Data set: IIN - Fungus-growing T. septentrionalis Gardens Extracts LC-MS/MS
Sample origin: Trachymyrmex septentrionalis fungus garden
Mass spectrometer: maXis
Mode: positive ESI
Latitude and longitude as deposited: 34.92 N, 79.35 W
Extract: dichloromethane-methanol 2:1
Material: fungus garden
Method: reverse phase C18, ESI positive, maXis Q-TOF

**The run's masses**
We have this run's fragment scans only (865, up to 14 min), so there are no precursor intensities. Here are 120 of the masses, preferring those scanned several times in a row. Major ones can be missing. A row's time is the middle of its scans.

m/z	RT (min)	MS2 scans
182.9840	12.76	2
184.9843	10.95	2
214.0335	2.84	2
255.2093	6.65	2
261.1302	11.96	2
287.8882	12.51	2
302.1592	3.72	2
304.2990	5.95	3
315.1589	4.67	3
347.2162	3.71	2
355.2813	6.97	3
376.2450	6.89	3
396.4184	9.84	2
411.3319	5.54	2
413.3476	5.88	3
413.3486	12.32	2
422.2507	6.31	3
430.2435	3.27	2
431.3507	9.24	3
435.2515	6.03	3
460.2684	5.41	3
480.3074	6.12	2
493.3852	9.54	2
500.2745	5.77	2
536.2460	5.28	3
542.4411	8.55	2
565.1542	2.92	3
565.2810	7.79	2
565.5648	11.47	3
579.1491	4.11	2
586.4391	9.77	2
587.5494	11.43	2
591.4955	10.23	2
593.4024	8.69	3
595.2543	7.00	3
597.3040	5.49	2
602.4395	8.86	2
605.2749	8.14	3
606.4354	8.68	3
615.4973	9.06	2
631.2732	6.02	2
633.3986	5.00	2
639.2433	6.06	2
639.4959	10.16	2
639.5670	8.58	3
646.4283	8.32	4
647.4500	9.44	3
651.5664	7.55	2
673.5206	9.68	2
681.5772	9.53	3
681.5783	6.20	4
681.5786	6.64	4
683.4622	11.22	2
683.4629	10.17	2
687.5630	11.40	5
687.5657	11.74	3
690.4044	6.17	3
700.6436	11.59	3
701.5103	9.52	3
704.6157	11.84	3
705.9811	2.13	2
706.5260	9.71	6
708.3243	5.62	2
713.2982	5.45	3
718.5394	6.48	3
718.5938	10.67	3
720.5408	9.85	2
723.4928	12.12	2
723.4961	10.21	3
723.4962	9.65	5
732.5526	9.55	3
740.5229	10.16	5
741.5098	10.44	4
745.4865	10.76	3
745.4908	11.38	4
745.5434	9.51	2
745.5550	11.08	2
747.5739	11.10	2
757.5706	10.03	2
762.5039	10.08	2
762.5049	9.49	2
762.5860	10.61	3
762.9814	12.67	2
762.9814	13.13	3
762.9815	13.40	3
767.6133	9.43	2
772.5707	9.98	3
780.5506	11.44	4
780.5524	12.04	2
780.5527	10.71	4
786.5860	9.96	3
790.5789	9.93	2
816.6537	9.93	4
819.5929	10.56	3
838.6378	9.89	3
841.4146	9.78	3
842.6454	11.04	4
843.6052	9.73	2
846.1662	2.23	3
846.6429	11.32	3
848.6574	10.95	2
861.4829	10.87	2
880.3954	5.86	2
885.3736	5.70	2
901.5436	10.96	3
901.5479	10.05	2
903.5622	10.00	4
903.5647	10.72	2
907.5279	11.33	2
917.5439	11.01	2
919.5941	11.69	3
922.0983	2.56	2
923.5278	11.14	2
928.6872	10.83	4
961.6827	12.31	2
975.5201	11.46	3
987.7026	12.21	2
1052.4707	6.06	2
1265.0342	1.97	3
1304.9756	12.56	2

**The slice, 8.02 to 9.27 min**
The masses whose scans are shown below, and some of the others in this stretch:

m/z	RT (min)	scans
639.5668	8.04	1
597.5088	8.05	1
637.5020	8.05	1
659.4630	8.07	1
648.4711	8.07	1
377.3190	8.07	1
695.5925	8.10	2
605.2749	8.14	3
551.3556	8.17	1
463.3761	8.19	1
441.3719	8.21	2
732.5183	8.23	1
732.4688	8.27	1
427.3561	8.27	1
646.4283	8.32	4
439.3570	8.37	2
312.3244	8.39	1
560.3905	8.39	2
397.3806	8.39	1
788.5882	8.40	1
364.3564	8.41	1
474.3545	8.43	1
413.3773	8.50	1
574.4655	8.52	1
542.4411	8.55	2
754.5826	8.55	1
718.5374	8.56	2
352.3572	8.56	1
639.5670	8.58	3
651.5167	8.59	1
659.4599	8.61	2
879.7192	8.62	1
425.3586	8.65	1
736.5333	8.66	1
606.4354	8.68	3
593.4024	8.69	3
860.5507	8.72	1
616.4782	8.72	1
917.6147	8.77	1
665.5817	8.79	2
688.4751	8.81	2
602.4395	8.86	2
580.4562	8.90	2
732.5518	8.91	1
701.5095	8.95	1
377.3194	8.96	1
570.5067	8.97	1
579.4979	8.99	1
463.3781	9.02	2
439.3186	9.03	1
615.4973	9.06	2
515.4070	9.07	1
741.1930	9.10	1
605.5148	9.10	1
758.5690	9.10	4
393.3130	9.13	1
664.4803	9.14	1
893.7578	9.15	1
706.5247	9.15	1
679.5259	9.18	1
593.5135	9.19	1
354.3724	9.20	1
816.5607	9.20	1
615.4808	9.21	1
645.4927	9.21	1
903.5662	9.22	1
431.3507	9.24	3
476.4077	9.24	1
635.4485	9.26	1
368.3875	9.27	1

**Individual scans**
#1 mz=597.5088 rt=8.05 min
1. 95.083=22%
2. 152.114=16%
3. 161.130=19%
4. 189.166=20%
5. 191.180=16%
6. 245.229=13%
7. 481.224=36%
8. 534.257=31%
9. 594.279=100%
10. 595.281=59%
Best ion formula, uncertain: C36H69O6+. This spectrum alone may not be enough to confirm it. Some main peaks are unassigned, so the spectrum may be mixed.

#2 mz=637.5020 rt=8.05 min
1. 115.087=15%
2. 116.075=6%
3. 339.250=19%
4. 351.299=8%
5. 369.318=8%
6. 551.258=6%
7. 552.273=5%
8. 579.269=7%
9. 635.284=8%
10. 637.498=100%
Small ions: 115.087 C5H11N2O+.

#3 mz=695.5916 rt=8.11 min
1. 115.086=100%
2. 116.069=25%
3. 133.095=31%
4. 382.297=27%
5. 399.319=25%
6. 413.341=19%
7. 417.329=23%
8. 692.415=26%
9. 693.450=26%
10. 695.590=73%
Small ions: 116.069 C5H10NO2+, 115.086 C5H11N2O+.

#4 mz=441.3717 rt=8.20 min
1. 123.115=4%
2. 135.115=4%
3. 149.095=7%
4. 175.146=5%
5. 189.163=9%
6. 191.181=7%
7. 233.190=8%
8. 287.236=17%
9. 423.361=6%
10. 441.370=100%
[M+H]+ of C30H48O2; best candidate, uncertain: 11-oxo-alpha-amyrin, CC1CCC2(C)CCC3(C)C(=CC(=O)C4C5(C)CCC(O)C(C)(C)C5CCC43C)C2C1C. (p = 0.70). Class: Prenol lipids.
Possible structures for C30H48O2 [M+H]+ (probability):
- 11-oxo-alpha-amyrin, CC1CCC2(C)CCC3(C)C(=CC(=O)C4C5(C)CCC(O)C(C)(C)C5CCC43C)C2C1C 70%
- 11-oxo-beta-amyrin, CC1(C)CCC2(C)CCC3(C)C(=CC(=O)C4C5(C)CCC(O)C(C)(C)C5CCC43C)C2C1 16%
- not listed 14%
Annotated peaks:
- 123.115 C9H15+
- 149.095 C10H13O+
- 189.163 C14H21+
- 191.181 C14H23+
- 233.190 C16H25O+
- 287.236 C20H31O+ loss of C10H18O
- 423.361 C30H47O+ loss of H2O
- 441.370 precursor

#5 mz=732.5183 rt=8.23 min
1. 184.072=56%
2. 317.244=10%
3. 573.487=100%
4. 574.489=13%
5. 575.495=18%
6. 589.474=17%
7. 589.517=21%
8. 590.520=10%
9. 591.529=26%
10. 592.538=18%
Best ion formula, uncertain: C39H75NO9P+. (p = 0.75). Class: Glycerophospholipids.
Annotated peaks:
- 184.072 C5H15NO4P+
- 573.487 C37H65O4+
- 589.474 C37H66O3P+
- 589.517 C38H69O4+ loss of CH6NO5P

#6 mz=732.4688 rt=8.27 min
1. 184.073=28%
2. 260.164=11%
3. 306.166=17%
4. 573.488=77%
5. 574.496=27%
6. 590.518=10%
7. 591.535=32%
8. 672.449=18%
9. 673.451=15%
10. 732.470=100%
Losses from the precursor: C2H4O2 to 672.449.

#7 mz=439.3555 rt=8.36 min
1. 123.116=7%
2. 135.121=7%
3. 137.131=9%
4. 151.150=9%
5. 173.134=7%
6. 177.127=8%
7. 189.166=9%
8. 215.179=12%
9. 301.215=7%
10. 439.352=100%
No confident match or formula.

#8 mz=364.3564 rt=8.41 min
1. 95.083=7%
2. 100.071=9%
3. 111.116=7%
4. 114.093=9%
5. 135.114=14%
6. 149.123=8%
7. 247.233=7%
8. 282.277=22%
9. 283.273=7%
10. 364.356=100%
Small ions: 111.116 C8H15+.

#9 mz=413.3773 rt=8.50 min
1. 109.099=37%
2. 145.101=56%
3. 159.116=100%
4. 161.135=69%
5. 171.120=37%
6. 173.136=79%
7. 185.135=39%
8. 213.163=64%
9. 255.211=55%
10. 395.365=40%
The ion is C29H49O+. Some main peaks are unassigned, so the spectrum may be mixed.

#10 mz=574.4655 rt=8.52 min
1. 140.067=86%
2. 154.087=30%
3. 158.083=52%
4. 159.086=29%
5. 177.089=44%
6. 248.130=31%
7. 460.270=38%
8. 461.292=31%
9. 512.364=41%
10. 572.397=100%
Small ions: 154.087 C8H12NO2+.

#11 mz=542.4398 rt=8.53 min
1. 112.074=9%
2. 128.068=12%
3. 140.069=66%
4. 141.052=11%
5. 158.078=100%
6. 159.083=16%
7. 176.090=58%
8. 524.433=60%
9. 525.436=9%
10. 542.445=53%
Best ion formula, uncertain: C31H60NO6+. This scan alone may not settle the call.

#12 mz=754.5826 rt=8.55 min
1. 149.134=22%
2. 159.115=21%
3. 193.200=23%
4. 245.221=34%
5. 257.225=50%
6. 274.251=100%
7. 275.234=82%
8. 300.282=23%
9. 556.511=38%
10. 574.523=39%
Ion C43H80NO9+, likely [M+H]+ of C43H79NO9; structure open. (p = 0.75). Class: Sphingolipids.
Annotated peaks:
- 149.134 C11H17+
- 257.225 C19H29+
- 274.251 C19H32N+
- 556.511 C37H66NO2+ loss of C6H14O7
- 574.523 C37H68NO3+ loss of C6H12O6

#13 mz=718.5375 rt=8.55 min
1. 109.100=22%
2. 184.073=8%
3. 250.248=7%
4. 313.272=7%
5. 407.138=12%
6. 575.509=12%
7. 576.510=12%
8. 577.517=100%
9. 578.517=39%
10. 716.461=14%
The ion is C39H77NO8P+. (p = 0.99). Class: Glycerophospholipids.
Annotated peaks:
- 109.100 C8H13+
- 184.073 C5H15NO4P+
- 313.272 C19H37O3+
- 576.510 C33H71NO4P+ loss of C6H6O4
- 577.517 C37H69O4+ loss of C2H8NO4P

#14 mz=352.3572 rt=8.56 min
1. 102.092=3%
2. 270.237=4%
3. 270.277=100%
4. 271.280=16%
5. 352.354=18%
Ion C23H46NO+, likely [M+H]+ of C23H45NO; structure open. (p = 0.91).
Possible structures for C23H45NO [M+H]+ (probability):
- N-cyclohexylheptadecanamide, CCCCCCCCCCCCCCCCC(=O)NC1CCCCC1 25%
- CCCCCCCCCCCCCCCC(=O)N(C)C1CCCCC1 (in silico) 4%
- not listed 71%
Annotated peaks:
- 270.277 C17H36NO+ loss of C6H10
- 352.354 precursor

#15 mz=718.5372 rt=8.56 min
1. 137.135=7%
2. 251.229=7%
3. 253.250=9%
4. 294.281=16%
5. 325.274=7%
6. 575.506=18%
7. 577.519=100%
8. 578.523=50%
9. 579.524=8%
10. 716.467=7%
The ion is C39H77NO8P+. (p = 0.99). Class: Glycerophospholipids.
Annotated peaks:
- 294.281 C19H36NO+
- 325.274 C20H37O3+
- 575.506 C37H67O4+
- 577.519 C37H69O4+ loss of C2H8NO4P

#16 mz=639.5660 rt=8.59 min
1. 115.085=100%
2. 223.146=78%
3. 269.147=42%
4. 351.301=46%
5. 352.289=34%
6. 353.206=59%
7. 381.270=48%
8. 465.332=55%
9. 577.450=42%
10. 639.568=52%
Best ion formula, uncertain: C38H75N2O5+.

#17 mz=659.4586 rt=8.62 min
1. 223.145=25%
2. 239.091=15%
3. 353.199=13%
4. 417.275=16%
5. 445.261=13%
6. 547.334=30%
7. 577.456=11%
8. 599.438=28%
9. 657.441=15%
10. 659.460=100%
Ion C36H64N2NaO7+, likely [M+Na]+ of C36H64N2O7; structure open. This scan alone may not settle the call. (p = 0.85).
Annotated peaks:
- 547.334 C28H48N2NaO7+ loss of C8H16
- 599.438 C34H60N2NaO5+ loss of C2H4O2
- 659.460 precursor

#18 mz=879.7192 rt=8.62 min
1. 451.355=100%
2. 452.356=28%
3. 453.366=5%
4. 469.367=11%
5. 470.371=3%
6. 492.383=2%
Best ion formula, uncertain: C58H96NaO4+. (p = 0.88) Class: Steroids and steroid derivatives.

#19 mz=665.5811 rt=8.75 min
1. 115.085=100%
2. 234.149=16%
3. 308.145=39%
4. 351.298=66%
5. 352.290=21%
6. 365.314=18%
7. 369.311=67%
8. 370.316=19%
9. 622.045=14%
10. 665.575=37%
Ion C40H77N2O5+, likely [M+H]+ of C40H76N2O5; structure open.

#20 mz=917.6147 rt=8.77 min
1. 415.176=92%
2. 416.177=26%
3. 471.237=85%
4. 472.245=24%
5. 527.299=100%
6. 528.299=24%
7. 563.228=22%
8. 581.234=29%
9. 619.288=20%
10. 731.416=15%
[M+H]+ of C56H84O10, probably CC(C)(C)c1cc(CCC(=O)OCC(CO)(COC(=O)CCc2cc(C(C)(C)C)c(O)c(C(C)(C)C)c2)COC(=O)CCc2cc(C(C)(C)C)c(O)c(C(C)(C)C)c2)cc(C(C)(C)C)c1O. (p = 0.70).
Possible structures for C56H84O10 [M+H]+ (probability):
- CC(C)(C)c1cc(CCC(=O)OCC(CO)(COC(=O)CCc2cc(C(C)(C)C)c(O)c(C(C)(C)C)c2)COC(=O)CCc2cc(C(C)(C)C)c(O)c(C(C)(C)C)c2)cc(C(C)(C)C)c1O 70%
- not listed 30%
Annotated peaks:
- 415.176 C23H27O7+
- 471.237 C27H35O7+
- 527.299 C31H43O7+
- 563.228 C32H35O9+
- 581.234 C32H37O10+
- 619.288 C36H43O9+
- 731.416 C44H59O9+ loss of C12H26O

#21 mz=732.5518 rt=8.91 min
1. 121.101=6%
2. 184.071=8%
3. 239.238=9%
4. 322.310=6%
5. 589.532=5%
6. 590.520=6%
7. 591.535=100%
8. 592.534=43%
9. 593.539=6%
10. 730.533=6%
The ion is C40H79NO8P+. (p = 1.00). Class: Glycerophospholipids.
Annotated peaks:
- 121.101 C9H13+
- 239.238 C16H31O+
- 322.310 C21H40NO+
- 589.532 C35H74O4P+ loss of C5H5NO4
- 591.535 C38H71O4+ loss of C2H8NO4P

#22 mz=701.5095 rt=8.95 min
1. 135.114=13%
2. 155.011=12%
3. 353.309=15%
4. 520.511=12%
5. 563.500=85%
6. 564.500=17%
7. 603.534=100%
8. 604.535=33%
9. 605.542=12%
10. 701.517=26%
Ion C39H74O8P+, likely [M+H]+ of C39H73O8P; structure open. (p = 0.84). Class: Glycerophospholipids.
Annotated peaks:
- 563.500 C36H67O4+ loss of C3H7O4P
- 603.534 C39H71O4+ loss of H3PO4
- 701.517 precursor

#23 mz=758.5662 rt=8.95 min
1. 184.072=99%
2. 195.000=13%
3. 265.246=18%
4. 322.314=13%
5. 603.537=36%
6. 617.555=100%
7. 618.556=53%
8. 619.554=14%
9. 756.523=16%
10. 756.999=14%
The ion is C42H81NO8P+. (p = 0.99). Class: Glycerophospholipids.
Annotated peaks:
- 184.072 C5H15NO4P+
- 603.537 C39H71O4+ loss of C3H10NO4P
- 617.555 C40H73O4+ loss of C2H8NO4P
- 618.556 C36H77NO4P+ loss of C6H4O4

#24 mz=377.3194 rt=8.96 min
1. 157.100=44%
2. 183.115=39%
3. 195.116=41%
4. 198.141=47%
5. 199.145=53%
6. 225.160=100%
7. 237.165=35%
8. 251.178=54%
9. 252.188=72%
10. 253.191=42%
Best ion formula, uncertain: C28H41+. This scan alone may not settle the call.

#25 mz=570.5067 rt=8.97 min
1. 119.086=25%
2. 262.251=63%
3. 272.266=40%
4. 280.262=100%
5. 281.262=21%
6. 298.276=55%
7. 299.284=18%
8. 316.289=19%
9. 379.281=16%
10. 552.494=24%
Best ion formula, uncertain: C34H68NO5+.

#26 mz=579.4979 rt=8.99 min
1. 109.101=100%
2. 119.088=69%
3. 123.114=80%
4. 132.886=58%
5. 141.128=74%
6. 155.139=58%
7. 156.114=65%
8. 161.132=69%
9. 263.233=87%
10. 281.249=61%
Best ion formula, uncertain: C36H67O5+. Some main peaks are unassigned, so the spectrum may be mixed.

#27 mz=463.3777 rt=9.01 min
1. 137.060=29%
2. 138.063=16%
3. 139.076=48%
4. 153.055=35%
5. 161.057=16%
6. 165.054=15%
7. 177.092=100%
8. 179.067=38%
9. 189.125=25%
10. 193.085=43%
The ion is C29H51O4+. (p = 0.94).
Possible structures for C29H50O4 [M+H]+ (probability):
- Alpha-Tocospiro A, CC(=O)C1(O)C(C)=C(C)C(=O)C12CCC(C)(CCCC(C)CCCC(C)CCCC(C)C)O2 20%
- CC(=O)C12OC(C)(CCCC(C)CCCC(C)CCCC(C)C)CCC1(O)C(=O)C(C)=C2C 13%
- CC1=C(C)C(=O)C2(CCC(C)(CCCC(C)CCCC(C)CCCC(C)C)O2)C(C)(O)C1=O 4%
- not listed 63%
Annotated peaks:
- 137.060 C8H9O2+
- 139.076 C8H11O2+
- 153.055 C8H9O3+
- 165.054 C9H9O3+
- 177.092 C11H13O2+
- 193.085 C11H13O3+

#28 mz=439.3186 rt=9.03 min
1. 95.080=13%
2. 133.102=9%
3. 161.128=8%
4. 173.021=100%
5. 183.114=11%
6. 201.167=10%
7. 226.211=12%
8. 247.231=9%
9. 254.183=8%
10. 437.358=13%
The ion is C27H44NaO3+. Another ion of the same compound would help confirm this. (p = 0.92).
Annotated peaks:
- 133.102 C10H13+
- 173.021 C8H6NaO3+

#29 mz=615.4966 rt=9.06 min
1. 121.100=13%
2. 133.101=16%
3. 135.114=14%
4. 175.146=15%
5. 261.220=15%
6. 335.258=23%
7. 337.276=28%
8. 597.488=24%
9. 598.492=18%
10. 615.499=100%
Best ion formula, uncertain: C39H67O5+.
Annotated peaks:
- 121.100 C9H13+
- 133.101 C10H13+
- 261.220 C18H29O+
- 335.258 C21H35O3+
- 337.276 C21H37O3+
- 597.488 C39H65O4+ loss of H2O
- 615.499 precursor

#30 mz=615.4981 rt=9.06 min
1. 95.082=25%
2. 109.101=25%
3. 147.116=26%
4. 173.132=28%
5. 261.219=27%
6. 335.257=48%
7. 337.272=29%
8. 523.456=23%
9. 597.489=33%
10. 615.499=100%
Best ion formula, uncertain: C39H67O5+.
Annotated peaks:
- 109.101 C8H13+
- 147.116 C11H15+
- 173.132 C13H17+
- 335.257 C21H35O3+
- 337.272 C21H37O3+
- 597.489 C39H65O4+ loss of H2O
- 615.499 precursor

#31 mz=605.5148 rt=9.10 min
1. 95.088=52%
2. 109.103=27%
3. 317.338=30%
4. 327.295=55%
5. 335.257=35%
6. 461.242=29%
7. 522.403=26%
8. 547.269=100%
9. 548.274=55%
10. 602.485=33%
Best ion formula, uncertain: C38H69O5+. Some main peaks are unassigned, so the spectrum may be mixed.

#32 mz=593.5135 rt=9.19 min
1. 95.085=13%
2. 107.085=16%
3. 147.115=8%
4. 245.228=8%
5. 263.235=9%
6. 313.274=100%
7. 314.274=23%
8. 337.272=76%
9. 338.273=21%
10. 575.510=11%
Ion C37H69O5+, likely [M+H]+ of C37H68O5; structure open. (p = 0.94). Class: Glycerolipids.
Annotated peaks:
- 95.085 C7H11+
- 107.085 C8H11+
- 245.228 C18H29+
- 263.235 C18H31O+
- 313.274 C19H37O3+
- 337.272 C21H37O3+

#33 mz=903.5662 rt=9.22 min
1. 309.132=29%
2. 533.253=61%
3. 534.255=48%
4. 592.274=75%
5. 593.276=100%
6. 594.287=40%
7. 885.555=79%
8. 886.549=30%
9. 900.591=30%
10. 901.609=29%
Best ion formula, uncertain: C55H75N4O7+. This spectrum alone may not be enough to confirm it. (p = 0.57).
Annotated peaks:
- 534.255 C30H36N3O6+
- 593.276 C35H37N4O5+
- 594.287 C37H40NO6+
- 885.555 C55H73N4O6+ loss of H2O

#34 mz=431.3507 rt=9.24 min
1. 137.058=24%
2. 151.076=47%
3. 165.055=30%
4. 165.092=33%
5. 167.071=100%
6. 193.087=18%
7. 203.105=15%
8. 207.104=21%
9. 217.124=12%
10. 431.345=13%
Best ion formula, uncertain: C28H47O3+. (p = 0.72).
Possible structures for C28H46O3 [M+H]+ (probability):
- CC1=C(C)C2=C(CCC(C)(CCCC(C)CCCC(C)CCCC(C)C)O2)C(=O)C1=O 11%
- CC(=CCC1=C(O)C(C)=C(C)C(=O)C1=O)CCCC(C)CCCC(C)CCCC(C)C 6%
- Cc1c(O)cc2c(c1C)OC(C)(CCCC(C)CCCC(C)CCCC(C)C)CC2=O 5%
- Cc1c(O)cc2c(c1C=O)OC(C)(CCCC(C)CCCC(C)CCCC(C)C)CC2 3%
- not listed 75%
Annotated peaks:
- 151.076 C9H11O2+
- 165.055 C9H9O3+
- 165.092 C10H13O2+
- 167.071 C9H11O3+
- 193.087 C11H13O3+
- 203.105 C13H15O2+
- 217.124 C14H17O2+

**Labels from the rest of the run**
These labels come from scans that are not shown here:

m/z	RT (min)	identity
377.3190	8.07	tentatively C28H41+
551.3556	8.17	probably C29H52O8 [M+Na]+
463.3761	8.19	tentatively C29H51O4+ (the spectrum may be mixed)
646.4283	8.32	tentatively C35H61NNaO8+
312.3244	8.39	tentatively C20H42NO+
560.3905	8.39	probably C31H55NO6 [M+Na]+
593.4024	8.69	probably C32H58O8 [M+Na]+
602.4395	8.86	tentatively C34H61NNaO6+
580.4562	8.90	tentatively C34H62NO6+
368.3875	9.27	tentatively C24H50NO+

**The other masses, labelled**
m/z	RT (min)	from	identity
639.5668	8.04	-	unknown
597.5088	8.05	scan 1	tentatively C36H69O6+ (the spectrum may be mixed)
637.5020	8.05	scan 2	unknown
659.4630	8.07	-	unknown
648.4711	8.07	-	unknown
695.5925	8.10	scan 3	unknown
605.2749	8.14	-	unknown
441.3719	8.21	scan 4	tentatively 11-oxo-alpha-amyrin, C30H48O2 [M+H]+
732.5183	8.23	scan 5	tentatively C39H75NO9P+
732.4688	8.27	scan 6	unknown
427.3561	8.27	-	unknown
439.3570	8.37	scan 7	unknown
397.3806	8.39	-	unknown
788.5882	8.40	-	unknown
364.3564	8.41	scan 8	unknown
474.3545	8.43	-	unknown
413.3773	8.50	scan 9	probably C29H49O+ (the spectrum may be mixed)
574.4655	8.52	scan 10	unknown
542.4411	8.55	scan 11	tentatively C31H60NO6+
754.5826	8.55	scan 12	probably C43H79NO9 [M+H]+
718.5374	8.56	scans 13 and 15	C39H77NO8P+
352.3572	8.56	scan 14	probably C23H45NO [M+H]+
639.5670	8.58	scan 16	tentatively C38H75N2O5+
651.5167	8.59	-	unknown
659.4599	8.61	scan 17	probably C36H64N2O7 [M+Na]+
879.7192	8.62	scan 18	tentatively C58H96NaO4+
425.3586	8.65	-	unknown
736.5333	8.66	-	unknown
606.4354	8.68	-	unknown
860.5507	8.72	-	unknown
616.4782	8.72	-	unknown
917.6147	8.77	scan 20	likely CC(C)(C)c1cc(CCC(=O)OCC(CO)(COC(=O)CCc2cc(C(C)(C)C)c(O)c(C(C)(C)C)c2)COC(=O)CCc2cc(C(C)(C)C)c(O)c(C(C)(C)C)c2)cc(C(C)(C)C)c1O, C56H84O10 [M+H]+, usually a lab contaminant
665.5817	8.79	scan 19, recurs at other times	probably C40H76N2O5 [M+H]+ (perhaps background, or a peak's tail)
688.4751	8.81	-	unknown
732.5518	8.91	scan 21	C40H79NO8P+
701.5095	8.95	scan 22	probably C39H73O8P [M+H]+
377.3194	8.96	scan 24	tentatively C28H41+
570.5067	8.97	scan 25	tentatively C34H68NO5+
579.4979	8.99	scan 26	tentatively C36H67O5+ (the spectrum may be mixed)
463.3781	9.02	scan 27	C29H51O4+
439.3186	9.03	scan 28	probably C27H44NaO3+
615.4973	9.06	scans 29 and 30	tentatively C39H67O5+
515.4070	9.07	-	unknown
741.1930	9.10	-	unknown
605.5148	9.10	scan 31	tentatively C38H69O5+ (the spectrum may be mixed)
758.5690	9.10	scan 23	C42H81NO8P+
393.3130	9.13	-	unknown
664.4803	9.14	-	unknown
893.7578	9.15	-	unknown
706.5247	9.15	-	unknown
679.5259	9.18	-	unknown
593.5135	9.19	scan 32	probably C37H68O5 [M+H]+
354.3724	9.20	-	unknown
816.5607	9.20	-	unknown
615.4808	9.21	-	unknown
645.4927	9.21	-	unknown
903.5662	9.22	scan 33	tentatively C55H75N4O7+
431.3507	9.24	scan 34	tentatively C28H47O3+
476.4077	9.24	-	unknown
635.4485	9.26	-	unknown